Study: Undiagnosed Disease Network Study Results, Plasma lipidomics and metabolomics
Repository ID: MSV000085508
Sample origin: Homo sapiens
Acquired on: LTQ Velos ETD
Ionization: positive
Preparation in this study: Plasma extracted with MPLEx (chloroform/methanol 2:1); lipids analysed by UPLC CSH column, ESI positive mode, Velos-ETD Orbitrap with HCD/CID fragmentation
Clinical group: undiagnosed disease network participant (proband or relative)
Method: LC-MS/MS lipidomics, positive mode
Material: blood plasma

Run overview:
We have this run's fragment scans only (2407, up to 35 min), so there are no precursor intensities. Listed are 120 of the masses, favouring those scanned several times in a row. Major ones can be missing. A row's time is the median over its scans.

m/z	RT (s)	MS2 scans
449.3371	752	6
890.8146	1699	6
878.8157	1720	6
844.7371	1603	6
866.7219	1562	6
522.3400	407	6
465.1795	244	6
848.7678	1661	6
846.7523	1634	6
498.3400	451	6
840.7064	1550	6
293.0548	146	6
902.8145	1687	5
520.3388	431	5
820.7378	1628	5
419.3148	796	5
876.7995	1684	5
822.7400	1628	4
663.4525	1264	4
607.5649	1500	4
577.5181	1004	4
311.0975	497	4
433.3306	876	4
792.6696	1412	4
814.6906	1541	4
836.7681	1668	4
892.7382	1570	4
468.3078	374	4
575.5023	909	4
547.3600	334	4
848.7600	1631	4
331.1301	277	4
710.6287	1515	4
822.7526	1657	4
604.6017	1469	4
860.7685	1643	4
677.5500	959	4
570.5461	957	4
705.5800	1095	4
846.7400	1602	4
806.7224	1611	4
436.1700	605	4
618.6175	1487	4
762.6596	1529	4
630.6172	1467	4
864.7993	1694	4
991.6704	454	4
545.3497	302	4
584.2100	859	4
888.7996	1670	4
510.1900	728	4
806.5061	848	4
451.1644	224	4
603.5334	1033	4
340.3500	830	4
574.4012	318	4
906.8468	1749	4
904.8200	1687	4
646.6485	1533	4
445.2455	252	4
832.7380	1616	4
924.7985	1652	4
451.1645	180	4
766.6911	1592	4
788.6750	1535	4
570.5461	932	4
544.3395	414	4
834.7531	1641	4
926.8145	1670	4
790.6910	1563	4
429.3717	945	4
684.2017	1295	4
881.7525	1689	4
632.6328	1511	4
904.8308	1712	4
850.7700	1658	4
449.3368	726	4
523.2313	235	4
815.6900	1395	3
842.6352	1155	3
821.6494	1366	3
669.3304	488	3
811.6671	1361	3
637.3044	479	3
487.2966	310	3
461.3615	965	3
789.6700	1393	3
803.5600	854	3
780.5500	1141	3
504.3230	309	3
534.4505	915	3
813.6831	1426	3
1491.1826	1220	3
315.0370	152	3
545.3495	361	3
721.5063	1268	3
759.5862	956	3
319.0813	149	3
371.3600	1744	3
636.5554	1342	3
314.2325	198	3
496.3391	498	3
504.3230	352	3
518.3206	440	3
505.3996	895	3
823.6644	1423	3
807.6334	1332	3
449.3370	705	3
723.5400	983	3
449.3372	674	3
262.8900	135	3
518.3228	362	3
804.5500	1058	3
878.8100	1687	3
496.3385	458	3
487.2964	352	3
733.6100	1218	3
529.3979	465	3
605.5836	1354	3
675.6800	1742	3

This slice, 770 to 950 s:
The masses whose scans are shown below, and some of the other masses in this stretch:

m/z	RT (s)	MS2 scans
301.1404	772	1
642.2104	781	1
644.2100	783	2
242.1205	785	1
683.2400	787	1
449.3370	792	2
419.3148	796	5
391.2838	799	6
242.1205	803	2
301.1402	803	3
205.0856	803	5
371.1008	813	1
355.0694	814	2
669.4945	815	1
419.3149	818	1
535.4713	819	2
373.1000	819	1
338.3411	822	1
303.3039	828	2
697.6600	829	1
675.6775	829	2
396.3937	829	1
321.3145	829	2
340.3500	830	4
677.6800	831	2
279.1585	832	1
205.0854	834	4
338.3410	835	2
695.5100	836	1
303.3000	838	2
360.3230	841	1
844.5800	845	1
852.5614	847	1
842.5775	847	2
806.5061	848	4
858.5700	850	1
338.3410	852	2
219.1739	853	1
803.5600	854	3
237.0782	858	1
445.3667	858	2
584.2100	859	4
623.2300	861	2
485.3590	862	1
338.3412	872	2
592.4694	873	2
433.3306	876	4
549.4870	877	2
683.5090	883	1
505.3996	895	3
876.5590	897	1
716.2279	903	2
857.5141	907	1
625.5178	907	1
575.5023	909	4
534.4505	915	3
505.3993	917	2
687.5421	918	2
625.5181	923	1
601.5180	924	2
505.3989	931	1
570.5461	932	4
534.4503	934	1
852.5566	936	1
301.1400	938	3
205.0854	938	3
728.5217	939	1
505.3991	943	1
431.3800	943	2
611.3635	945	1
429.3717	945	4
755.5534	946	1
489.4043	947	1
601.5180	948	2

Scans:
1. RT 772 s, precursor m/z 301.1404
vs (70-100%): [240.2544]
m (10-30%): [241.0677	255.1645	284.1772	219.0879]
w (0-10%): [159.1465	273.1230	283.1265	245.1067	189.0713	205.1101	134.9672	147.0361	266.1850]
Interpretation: Tentative composition C16H22NaO4+. A better scan would help confirm this.

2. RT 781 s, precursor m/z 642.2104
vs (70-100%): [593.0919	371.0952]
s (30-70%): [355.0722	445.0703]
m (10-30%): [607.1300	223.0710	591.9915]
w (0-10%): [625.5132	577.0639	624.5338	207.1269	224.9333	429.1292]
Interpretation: Likely siloxane background ion. A better scan would help confirm this. Estimated probability 0.93.

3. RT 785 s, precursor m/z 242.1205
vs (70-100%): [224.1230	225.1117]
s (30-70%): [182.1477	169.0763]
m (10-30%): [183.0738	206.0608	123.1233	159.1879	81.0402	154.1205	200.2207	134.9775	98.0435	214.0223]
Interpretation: Tentative composition C12H20NO2S+. A better scan would help confirm this. Much of the strong signal is not assigned to this ion.

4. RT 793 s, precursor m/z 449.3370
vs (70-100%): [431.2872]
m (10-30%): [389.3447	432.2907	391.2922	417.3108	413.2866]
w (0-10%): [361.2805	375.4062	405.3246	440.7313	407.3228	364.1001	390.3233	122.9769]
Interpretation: Tentative composition C26H45N2O4+. A better scan would help confirm this. Much of the strong signal is not assigned to this ion.

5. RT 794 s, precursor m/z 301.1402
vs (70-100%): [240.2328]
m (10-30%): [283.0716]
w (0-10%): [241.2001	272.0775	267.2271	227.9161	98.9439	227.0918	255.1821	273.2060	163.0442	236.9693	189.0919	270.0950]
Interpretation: Ion formula C16H22NaO4+; adduct and structure open. This ion alone may not settle the call.

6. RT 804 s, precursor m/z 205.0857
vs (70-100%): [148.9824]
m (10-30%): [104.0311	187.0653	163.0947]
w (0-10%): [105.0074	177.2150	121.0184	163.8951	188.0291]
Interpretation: Tentative composition C12H13O3+. A better scan would help confirm this. Much of the strong signal is not assigned to this ion.

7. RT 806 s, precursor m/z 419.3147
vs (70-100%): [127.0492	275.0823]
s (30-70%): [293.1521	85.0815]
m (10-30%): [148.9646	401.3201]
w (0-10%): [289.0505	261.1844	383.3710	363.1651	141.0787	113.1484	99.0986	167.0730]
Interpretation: Ion formula C26H43O4+; adduct and structure open. A better scan would help confirm this. Much of the strong signal is not assigned to this ion.

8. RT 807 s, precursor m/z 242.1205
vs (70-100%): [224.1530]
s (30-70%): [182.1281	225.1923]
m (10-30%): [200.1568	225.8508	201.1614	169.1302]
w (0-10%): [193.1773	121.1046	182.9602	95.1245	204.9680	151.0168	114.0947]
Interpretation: Tentative composition C12H20NO2S+. A better scan would help confirm this. Much of the strong signal is not assigned to this ion.

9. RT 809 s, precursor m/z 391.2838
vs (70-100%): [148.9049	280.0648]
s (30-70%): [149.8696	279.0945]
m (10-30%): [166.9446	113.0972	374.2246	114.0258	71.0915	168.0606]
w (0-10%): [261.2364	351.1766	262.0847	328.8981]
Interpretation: Tentative composition C24H39O4+. Much of the strong signal is not assigned to this ion.

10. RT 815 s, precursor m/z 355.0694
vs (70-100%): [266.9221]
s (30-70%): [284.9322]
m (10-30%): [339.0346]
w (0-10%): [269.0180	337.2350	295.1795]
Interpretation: Likely inorganic or metal-containing ion. A better scan would help confirm this. Estimated probability 0.78.

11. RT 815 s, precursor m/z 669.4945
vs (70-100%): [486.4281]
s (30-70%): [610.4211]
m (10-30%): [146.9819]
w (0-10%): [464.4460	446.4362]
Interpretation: A weak lead: SM 30:1;O2, C35H71N2O6P, [M+Na]+. Estimated probability 0.54.
Peak formulas, by exact mass: 146.9819 = C2H5NaO4P+; 486.4281 = C30H57NNaO2+ (C5H14NO4P lost); 610.4211 = C32H62NNaO6P+ (C3H9N lost)

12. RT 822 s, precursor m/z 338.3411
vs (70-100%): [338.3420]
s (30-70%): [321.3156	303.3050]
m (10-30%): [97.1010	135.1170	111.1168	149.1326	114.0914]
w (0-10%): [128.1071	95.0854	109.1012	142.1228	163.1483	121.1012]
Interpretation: [M+H]+ of FA 22:1 amide, C22H43NO; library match, given at the level the spectrum supports.
Peak formulas, by exact mass: 97.1010 = C7H13+; 109.1012 = C8H13+; 111.1168 = C8H15+; 114.0914 = C6H12NO+; 121.1012 = C9H13+; 128.1071 = C7H14NO+; 135.1170 = C10H15+; 142.1228 = C8H16NO+ (C14H28 lost); 149.1326 = C11H17+; 163.1483 = C12H19+; 303.3050 = C22H39+ (H2O + NH3 lost); 321.3156 = C22H41O+ (NH3 lost); 338.3420 = precursor

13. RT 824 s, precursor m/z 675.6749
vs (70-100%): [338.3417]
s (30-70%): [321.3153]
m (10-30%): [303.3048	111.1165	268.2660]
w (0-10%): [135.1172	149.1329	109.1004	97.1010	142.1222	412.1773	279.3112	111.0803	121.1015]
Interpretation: Probably FA 22:1 amide, C22H43NO, as [2M+H]+. This ion alone may not settle the call. Estimated probability 0.83.
Peak formulas, by exact mass: 97.1010 = C7H13+; 109.1004 = C8H13+; 111.0803 = C7H11O+; 111.1165 = C8H15+; 121.1015 = C9H13+; 135.1172 = C10H15+; 142.1222 = C8H16NO+; 149.1329 = C11H17+; 303.3048 = C22H39+; 321.3153 = C22H41O+; 338.3417 = C22H44NO+

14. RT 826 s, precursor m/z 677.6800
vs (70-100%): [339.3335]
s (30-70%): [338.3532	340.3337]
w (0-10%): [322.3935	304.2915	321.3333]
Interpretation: Tentative composition C44H87N2O2+. The selected precursor is its M+2 isotope peak. Estimated probability 0.62.

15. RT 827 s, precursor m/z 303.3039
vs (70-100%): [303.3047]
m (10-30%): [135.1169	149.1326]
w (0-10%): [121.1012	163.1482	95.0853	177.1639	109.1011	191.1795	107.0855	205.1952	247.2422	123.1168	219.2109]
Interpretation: Ion formula C22H39+; adduct and structure open. Possibly formed in the source. Estimated probability 1.00.
Peak formulas, by exact mass: 95.0853 = C7H11+; 107.0855 = C8H11+ (C14H28 lost); 109.1011 = C8H13+ (C14H26 lost); 121.1012 = C9H13+ (C13H26 lost); 123.1168 = C9H15+ (C13H24 lost); 135.1169 = C10H15+ (C12H24 lost); 149.1326 = C11H17+ (C11H22 lost); 163.1482 = C12H19+ (C10H20 lost); 177.1639 = C13H21+ (C9H18 lost); 191.1795 = C14H23+ (C8H16 lost); 205.1952 = C15H25+ (C7H14 lost); 219.2109 = C16H27+ (C6H12 lost); 247.2422 = C18H31+ (C4H8 lost); 303.3047 = precursor

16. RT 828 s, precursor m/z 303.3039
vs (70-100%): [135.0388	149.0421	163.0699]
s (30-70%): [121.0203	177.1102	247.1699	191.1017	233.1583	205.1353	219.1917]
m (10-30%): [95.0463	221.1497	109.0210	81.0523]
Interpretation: Ion formula C22H39+; adduct and structure open. A better scan would help confirm this. Much of the strong signal is not assigned to this ion.

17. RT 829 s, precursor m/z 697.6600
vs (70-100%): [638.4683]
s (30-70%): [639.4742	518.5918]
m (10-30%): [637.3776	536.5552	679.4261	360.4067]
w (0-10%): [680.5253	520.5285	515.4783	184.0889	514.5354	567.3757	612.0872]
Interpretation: Appears at about the same time as scan 13, and the two masses fit one molecule, C22H43NO, as [2M+H]+ there and [2M+Na]+ here. The ion is then C44H86N2NaO2+.

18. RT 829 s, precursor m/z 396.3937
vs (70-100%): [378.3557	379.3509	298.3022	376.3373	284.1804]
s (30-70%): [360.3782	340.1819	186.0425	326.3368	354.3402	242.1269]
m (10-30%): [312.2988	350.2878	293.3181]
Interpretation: No formula scored well. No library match.

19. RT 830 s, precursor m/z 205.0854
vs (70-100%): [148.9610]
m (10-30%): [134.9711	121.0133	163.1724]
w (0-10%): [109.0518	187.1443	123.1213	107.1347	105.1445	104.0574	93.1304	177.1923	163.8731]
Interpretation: Ion formula C12H13O3+; adduct and structure open. A better scan would help confirm this. Much of the strong signal is not assigned to this ion.

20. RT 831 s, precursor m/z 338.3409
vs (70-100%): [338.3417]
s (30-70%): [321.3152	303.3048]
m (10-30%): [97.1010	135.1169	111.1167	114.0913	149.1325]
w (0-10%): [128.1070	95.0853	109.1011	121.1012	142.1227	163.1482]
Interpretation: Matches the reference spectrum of FA 22:1 amide: C22H43NO, ion [M+H]+.
Peak formulas, by exact mass: 97.1010 = C7H13+; 109.1011 = C8H13+; 111.1167 = C8H15+; 114.0913 = C6H12NO+; 121.1012 = C9H13+; 128.1070 = C7H14NO+; 135.1169 = C10H15+; 142.1227 = C8H16NO+ (C14H28 lost); 149.1325 = C11H17+; 163.1482 = C12H19+; 303.3048 = C22H39+ (H2O + NH3 lost); 321.3152 = C22H41O+ (NH3 lost); 338.3417 = precursor

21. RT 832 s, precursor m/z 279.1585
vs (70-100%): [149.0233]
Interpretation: C16H23O4+; most likely C16H22O4 as [M+H]+. No structure assigned. Estimated probability 0.89. Class: Benzene and substituted derivatives.
Peak formulas, by exact mass: 149.0233 = C8H5O3+ (C8H18O lost)

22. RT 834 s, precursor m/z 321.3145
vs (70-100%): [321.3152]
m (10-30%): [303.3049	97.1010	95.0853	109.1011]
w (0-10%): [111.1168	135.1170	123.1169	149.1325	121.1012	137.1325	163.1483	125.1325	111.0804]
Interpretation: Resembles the [M+H-H2O]+ spectrum of Lactobacillic acid (CCCCCCC1CC1CCCCCCCCCC(=O)O, m/z 279.2682); the precursor differs by +C3H6. That gives C22H41O+.
Peak formulas, by exact mass: 95.0853 = C7H11+; 97.1010 = C7H13+; 109.1011 = C8H13+; 111.0804 = C7H11O+; 111.1168 = C8H15+; 121.1012 = C9H13+; 123.1169 = C9H15+ (C13H26O lost); 125.1325 = C9H17+ (C13H24O lost); 135.1170 = C10H15+ (C12H26O lost); 137.1325 = C10H17+ (C12H24O lost); 149.1325 = C11H17+ (C11H24O lost); 163.1483 = C12H19+ (C10H22O lost); 303.3049 = C22H39+ (H2O lost); 321.3152 = precursor

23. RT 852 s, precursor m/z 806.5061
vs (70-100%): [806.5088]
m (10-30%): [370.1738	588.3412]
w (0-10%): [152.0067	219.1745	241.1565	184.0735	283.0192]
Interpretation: Tentatively CC(C)Cc1cc(Cn2c(=O)n(Cc3cc(CC(C)C)c(O)c(C(C)(C)C)c3)c(=O)n(Cc3cc(CC(C)C)c(O)c(C(C)(C)C)c3)c2=O)cc(C(C)(C)C)c1O or a related isomer (C48H69N3O6, [M+Na]+). Estimated probability 0.51.
Peak formulas, by exact mass: 152.0067 = C3H3N3NaO3+; 219.1745 = C15H23O+; 241.1565 = C15H22NaO+; 370.1738 = C18H25N3NaO4+; 806.5088 = precursor

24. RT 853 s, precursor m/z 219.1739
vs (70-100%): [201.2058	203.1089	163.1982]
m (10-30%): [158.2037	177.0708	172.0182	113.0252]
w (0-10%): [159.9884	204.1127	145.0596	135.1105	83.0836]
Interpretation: Tentative composition C15H23O+. A better scan would help confirm this. Much of the strong signal is not assigned to this ion.

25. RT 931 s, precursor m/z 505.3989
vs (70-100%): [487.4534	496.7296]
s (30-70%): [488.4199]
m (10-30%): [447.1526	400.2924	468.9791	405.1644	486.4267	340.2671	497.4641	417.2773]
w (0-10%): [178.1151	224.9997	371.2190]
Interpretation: Tentative composition C30H53N2O4+. A better scan would help confirm this. Much of the strong signal is not assigned to this ion.

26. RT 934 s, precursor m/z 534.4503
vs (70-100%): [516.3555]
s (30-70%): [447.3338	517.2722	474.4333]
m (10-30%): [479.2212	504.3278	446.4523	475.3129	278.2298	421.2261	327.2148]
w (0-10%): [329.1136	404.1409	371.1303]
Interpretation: Tentative composition C33H60NO4+. Much of the strong signal is not assigned to this ion.

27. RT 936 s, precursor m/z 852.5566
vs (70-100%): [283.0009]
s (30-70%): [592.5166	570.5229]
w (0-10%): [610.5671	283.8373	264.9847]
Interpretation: Tentative composition C43H83NO13P+. This ion alone may not settle the call. Estimated probability 0.67.
Peak formulas, by exact mass: 283.0009 = C11H8O7P+; 570.5229 = C38H68NO2+; 592.5166 = C33H70NO7+

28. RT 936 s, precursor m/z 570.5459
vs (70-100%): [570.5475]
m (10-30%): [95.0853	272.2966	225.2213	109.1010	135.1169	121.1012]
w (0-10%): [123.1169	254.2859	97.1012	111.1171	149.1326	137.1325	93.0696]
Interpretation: Fragments with one fitting formula: 149.1326 C11H17+, 137.1325 C10H17+, 135.1169 C10H15+, 123.1169 C9H15+, 121.1012 C9H13+, 111.1171 C8H15+, 109.1010 C8H13+, 97.1012 C7H13+, 95.0853 C7H11+, 93.0696 C7H9+. No formula scored well. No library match.

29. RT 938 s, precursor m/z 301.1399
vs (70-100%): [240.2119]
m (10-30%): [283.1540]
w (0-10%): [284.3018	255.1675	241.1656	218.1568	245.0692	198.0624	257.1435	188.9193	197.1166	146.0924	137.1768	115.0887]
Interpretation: Tentative composition C16H22NaO4+. A better scan would help confirm this.

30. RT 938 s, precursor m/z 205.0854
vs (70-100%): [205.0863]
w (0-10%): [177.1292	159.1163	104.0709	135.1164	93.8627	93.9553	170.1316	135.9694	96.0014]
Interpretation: Tentative composition C12H13O3+. A better scan would help confirm this.

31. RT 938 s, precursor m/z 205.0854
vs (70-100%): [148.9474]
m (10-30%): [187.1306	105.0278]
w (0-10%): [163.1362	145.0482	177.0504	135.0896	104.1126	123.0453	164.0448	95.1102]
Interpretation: Tentative composition C12H13O3+. A better scan would help confirm this. Much of the strong signal is not assigned to this ion.

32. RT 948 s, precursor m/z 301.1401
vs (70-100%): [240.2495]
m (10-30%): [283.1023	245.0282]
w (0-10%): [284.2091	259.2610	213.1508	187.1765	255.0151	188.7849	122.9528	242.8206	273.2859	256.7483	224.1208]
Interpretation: Tentative composition C16H22NaO4+. A better scan would help confirm this.

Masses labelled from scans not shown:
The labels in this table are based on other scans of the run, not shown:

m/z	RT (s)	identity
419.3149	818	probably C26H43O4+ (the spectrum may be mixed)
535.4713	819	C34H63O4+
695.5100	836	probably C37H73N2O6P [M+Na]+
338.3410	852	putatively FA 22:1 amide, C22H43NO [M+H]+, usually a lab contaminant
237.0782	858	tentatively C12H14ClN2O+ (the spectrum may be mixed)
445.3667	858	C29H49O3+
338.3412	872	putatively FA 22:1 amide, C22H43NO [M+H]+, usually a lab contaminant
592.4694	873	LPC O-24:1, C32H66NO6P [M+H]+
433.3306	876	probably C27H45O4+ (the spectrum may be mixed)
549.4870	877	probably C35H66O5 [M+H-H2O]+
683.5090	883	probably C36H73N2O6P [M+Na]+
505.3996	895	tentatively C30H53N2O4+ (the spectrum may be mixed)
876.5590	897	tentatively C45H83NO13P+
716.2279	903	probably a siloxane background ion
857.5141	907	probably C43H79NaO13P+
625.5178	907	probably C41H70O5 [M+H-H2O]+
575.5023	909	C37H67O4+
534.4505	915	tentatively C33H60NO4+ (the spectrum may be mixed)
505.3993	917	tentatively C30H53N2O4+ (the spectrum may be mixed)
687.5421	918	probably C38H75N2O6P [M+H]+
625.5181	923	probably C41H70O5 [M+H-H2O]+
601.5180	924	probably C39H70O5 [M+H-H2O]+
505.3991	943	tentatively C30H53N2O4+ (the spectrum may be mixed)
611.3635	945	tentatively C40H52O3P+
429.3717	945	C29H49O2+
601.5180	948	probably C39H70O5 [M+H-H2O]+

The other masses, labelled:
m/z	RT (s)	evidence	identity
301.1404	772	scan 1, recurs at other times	tentatively C16H22NaO4+ (perhaps background, or a peak's tail)
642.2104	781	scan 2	probably a siloxane background ion
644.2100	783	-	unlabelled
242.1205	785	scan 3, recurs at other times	tentatively C12H20NO2S+ (the spectrum may be mixed) (perhaps background, or a peak's tail)
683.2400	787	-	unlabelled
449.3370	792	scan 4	tentatively C26H45N2O4+ (the spectrum may be mixed)
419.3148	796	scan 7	probably C26H43O4+ (the spectrum may be mixed)
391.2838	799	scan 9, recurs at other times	tentatively C24H39O4+ (the spectrum may be mixed) (perhaps background, or a peak's tail)
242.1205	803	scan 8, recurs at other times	tentatively C12H20NO2S+ (the spectrum may be mixed) (perhaps background, or a peak's tail)
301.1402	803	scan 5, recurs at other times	probably C16H22NaO4+ (perhaps background, or a peak's tail)
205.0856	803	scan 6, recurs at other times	tentatively C12H13O3+ (the spectrum may be mixed) (perhaps background, or a peak's tail)
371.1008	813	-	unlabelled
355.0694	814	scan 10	probably an inorganic or metal-containing ion
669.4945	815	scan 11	tentatively SM 30:1;O2, C35H71N2O6P [M+Na]+
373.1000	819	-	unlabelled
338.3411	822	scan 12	putatively FA 22:1 amide, C22H43NO [M+H]+, usually a lab contaminant
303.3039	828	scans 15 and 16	C22H39+
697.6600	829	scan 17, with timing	probably [2M+Na]+ of the molecule that gives 675.6775 (likely FA 22:1 amide), usually a lab contaminant
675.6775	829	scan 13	likely FA 22:1 amide, C22H43NO [2M+H]+, usually a lab contaminant
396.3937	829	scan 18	unlabelled
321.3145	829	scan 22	C22H41O+
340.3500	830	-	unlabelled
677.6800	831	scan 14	perhaps an isotope peak of C44H87N2O2+
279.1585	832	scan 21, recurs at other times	probably C16H22O4 [M+H]+ (perhaps background, or a peak's tail)
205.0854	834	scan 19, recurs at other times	probably C12H13O3+ (the spectrum may be mixed) (perhaps background, or a peak's tail)
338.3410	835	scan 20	putatively FA 22:1 amide, C22H43NO [M+H]+, usually a lab contaminant
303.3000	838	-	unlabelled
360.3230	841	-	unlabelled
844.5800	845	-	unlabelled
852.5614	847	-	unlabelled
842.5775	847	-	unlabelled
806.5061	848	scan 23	tentatively CC(C)Cc1cc(Cn2c(=O)n(Cc3cc(CC(C)C)c(O)c(C(C)(C)C)c3)c(=O)n(Cc3cc(CC(C)C)c(O)c(C(C)(C)C)c3)c2=O)cc(C(C)(C)C)c1O or an isomer, C48H69N3O6 [M+Na]+, usually a lab contaminant
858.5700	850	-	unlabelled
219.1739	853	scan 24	tentatively C15H23O+ (the spectrum may be mixed)
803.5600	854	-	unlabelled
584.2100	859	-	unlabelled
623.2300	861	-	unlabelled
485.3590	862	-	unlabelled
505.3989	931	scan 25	tentatively C30H53N2O4+ (the spectrum may be mixed)
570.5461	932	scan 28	unlabelled
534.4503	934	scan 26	tentatively C33H60NO4+ (the spectrum may be mixed)
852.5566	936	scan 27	tentatively C43H83NO13P+
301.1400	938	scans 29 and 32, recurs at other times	tentatively C16H22NaO4+ (perhaps background, or a peak's tail)
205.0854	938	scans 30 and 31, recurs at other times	tentatively C12H13O3+ (perhaps background, or a peak's tail)
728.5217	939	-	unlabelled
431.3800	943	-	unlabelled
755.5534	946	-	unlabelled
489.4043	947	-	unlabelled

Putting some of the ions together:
- At 829 s, 2 masses probably come from one molecule, likely FA 22:1 amide (C22H43NO), usually a lab contaminant: 675.6775 [2M+H]+ and 697.6600 [2M+Na]+.